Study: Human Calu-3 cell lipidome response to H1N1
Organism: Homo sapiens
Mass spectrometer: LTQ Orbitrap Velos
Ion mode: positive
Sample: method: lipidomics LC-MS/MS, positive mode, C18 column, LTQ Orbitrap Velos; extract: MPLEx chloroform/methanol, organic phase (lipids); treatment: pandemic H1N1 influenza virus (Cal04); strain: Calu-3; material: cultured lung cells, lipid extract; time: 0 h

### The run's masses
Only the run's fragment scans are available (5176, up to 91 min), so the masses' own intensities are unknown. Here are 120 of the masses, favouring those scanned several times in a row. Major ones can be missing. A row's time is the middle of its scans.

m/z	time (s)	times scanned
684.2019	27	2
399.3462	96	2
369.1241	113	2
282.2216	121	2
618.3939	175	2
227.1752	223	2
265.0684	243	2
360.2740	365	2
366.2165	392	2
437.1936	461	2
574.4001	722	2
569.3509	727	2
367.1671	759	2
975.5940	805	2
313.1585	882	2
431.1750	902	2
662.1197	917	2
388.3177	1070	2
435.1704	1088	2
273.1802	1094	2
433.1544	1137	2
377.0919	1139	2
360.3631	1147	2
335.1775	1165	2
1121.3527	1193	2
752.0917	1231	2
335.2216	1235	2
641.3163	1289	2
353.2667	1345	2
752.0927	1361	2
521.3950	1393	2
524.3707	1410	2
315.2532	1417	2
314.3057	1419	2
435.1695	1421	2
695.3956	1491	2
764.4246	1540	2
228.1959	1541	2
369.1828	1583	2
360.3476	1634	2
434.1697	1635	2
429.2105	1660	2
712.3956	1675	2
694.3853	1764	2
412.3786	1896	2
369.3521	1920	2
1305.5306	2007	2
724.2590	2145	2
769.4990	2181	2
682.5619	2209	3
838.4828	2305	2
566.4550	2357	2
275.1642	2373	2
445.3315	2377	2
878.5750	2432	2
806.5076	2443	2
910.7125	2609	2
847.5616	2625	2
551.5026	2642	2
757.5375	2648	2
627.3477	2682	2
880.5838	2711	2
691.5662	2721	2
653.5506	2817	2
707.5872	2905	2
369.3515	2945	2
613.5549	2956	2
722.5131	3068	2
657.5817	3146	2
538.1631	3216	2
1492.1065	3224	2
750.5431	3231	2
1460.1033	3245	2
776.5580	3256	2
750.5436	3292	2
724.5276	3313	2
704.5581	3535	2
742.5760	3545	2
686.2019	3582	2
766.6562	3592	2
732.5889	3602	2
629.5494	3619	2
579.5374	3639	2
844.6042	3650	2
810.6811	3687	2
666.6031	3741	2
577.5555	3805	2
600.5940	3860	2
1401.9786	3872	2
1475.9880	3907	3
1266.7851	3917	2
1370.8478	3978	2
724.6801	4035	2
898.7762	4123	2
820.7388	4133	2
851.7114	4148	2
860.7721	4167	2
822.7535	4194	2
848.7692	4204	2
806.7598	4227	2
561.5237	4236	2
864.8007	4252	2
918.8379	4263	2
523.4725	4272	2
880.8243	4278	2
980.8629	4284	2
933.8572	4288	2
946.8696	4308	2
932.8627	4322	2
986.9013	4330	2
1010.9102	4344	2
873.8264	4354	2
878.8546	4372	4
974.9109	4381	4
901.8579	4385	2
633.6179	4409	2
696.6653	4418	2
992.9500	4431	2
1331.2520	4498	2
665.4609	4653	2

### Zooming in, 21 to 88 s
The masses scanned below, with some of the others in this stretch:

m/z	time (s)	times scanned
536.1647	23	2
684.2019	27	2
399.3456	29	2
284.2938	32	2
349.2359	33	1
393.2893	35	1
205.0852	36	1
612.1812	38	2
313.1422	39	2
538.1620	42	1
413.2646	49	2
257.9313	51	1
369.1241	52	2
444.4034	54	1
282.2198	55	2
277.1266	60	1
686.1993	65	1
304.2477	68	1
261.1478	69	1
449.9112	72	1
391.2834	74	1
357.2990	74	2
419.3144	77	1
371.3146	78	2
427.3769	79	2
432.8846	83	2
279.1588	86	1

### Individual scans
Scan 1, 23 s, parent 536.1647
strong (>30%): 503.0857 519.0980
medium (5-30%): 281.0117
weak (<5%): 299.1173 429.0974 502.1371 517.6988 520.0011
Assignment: Reads as siloxane background ion. This scan alone may not settle the call.

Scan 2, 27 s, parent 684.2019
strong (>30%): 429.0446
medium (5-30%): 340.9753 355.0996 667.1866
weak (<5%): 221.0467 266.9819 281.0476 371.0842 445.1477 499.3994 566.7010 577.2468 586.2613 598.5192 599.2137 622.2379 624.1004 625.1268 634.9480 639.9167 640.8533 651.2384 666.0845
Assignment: Reads as siloxane background ion. This scan alone may not settle the call.

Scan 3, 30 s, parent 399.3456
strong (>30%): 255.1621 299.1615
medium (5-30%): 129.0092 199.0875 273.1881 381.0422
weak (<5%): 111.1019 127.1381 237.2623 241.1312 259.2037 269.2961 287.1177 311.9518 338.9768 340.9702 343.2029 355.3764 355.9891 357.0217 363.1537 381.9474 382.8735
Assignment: The ion is C24H47O4+. This scan alone may not settle the call. Much of the strong signal is not assigned to this ion.

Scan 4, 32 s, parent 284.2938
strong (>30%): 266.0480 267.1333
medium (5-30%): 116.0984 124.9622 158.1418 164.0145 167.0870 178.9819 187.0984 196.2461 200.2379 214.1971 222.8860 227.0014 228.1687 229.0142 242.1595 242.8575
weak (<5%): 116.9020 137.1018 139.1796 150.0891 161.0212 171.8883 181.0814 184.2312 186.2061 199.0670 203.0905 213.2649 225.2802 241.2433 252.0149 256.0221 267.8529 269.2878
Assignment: Tentative composition C18H38NO+. This scan alone may not settle the call.

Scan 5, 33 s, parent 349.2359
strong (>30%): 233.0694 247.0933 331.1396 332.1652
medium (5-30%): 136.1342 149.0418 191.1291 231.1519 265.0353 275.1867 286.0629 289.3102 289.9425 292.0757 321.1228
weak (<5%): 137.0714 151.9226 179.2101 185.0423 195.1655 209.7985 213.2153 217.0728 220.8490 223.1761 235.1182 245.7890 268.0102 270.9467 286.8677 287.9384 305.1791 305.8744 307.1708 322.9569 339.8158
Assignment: Tentative composition C21H33O4+. This scan alone may not settle the call. Much of the strong signal is not assigned to this ion.

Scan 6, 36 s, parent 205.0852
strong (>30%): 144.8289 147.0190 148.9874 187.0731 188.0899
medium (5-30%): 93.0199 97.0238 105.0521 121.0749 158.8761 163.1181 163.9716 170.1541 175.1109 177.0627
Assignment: Tentative composition C12H13O3+. This scan alone may not settle the call. Much of the strong signal is not assigned to this ion.

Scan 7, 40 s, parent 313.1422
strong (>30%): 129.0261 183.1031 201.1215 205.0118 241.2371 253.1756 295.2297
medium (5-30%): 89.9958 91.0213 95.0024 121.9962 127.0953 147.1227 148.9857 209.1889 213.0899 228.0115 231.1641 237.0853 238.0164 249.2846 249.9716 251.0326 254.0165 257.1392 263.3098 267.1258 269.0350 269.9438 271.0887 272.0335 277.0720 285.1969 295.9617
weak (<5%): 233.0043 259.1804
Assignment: Tentative composition C19H21O4+. This scan alone may not settle the call. Much of the strong signal is not assigned to this ion.

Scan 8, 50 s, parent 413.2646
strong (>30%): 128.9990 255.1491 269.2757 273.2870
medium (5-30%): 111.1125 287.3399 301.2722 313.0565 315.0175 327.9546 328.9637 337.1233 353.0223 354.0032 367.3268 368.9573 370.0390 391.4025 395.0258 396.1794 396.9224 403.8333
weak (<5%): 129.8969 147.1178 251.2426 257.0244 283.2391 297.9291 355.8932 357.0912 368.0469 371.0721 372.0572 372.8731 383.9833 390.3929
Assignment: The ion is C24H38NaO4+. This scan alone may not settle the call. Much of the strong signal is not assigned to this ion.

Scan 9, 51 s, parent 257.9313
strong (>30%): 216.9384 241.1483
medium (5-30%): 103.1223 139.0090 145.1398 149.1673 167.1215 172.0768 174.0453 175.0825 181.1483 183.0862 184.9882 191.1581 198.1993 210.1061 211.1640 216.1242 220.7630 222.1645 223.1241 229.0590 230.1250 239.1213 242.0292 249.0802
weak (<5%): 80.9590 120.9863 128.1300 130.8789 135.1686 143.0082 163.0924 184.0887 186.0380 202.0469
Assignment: Reads as inorganic or metal-containing ion. This scan alone may not settle the call.

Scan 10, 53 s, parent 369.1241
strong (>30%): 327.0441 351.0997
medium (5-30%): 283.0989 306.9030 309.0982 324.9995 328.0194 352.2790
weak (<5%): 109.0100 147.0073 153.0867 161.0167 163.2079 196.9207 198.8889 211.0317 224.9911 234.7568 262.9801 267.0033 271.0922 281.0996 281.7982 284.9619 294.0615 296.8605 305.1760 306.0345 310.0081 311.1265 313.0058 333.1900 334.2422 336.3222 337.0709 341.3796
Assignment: Tentative composition C21H22O4P+. This scan alone may not settle the call. Much of the strong signal is not assigned to this ion.

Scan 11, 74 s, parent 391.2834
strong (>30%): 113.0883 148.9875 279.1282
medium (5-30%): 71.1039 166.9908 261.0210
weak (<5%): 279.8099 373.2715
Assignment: Tentative composition C24H39O4+. This scan alone may not settle the call. Much of the strong signal is not assigned to this ion.

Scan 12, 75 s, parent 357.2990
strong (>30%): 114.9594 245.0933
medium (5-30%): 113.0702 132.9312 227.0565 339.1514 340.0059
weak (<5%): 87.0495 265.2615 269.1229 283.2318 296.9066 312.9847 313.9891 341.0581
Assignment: The ion is C21H41O4+. This scan alone may not settle the call. Much of the strong signal is not assigned to this ion.

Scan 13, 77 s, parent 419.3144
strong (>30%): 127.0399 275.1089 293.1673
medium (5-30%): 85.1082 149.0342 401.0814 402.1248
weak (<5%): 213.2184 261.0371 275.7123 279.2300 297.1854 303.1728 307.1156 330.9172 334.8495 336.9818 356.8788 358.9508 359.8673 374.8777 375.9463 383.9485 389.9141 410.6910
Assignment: Tentative composition C26H43O4+. This scan alone may not settle the call. Much of the strong signal is not assigned to this ion.

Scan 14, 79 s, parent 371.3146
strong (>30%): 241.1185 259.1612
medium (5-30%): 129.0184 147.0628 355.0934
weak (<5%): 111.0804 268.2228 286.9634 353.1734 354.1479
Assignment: Tentative composition C22H43O4+. This scan alone may not settle the call. Much of the strong signal is not assigned to this ion.

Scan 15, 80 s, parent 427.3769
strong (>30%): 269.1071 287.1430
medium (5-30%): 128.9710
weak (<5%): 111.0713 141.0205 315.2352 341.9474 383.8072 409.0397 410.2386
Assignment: The ion is C26H51O4+. This scan alone may not settle the call. Much of the strong signal is not assigned to this ion.

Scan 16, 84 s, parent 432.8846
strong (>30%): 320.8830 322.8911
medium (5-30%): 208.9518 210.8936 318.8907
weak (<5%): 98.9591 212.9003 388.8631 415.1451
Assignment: Reads as inorganic or metal-containing ion.

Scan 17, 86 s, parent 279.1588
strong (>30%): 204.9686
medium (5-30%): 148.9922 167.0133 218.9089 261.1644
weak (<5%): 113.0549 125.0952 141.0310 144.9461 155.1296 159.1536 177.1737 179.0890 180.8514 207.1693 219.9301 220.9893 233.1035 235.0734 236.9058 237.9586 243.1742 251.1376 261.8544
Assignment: The ion is C16H23O4+. This scan alone may not settle the call. Much of the strong signal is not assigned to this ion.

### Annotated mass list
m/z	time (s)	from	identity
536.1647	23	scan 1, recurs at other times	probably a siloxane background ion (perhaps background, or a peak's tail)
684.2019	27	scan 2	probably a siloxane background ion
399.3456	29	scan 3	probably C24H47O4+ (the spectrum may be mixed)
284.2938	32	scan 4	tentatively C18H38NO+
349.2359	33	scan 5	tentatively C21H33O4+ (the spectrum may be mixed)
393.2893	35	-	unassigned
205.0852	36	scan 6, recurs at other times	tentatively C12H13O3+ (the spectrum may be mixed) (perhaps background, or a peak's tail)
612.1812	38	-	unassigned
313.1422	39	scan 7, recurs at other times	tentatively C19H21O4+ (the spectrum may be mixed) (perhaps background, or a peak's tail)
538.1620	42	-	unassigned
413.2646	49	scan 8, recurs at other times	probably C24H38NaO4+ (the spectrum may be mixed) (perhaps background, or a peak's tail)
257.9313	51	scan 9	probably an inorganic or metal-containing ion
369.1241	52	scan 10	tentatively C21H22O4P+ (the spectrum may be mixed)
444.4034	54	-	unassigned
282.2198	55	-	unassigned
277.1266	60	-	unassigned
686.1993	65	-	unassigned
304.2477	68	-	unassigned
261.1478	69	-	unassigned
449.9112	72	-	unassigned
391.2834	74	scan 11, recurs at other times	tentatively C24H39O4+ (the spectrum may be mixed) (perhaps background, or a peak's tail)
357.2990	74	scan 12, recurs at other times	probably C21H41O4+ (the spectrum may be mixed) (perhaps background, or a peak's tail)
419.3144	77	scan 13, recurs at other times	tentatively C26H43O4+ (the spectrum may be mixed) (perhaps background, or a peak's tail)
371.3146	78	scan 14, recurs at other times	tentatively C22H43O4+ (the spectrum may be mixed) (perhaps background, or a peak's tail)
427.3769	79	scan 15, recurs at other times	probably C26H51O4+ (the spectrum may be mixed) (perhaps background, or a peak's tail)
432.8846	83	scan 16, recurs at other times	probably an inorganic or metal-containing ion (perhaps background, or a peak's tail)
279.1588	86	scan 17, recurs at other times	probably C16H23O4+ (the spectrum may be mixed) (perhaps background, or a peak's tail)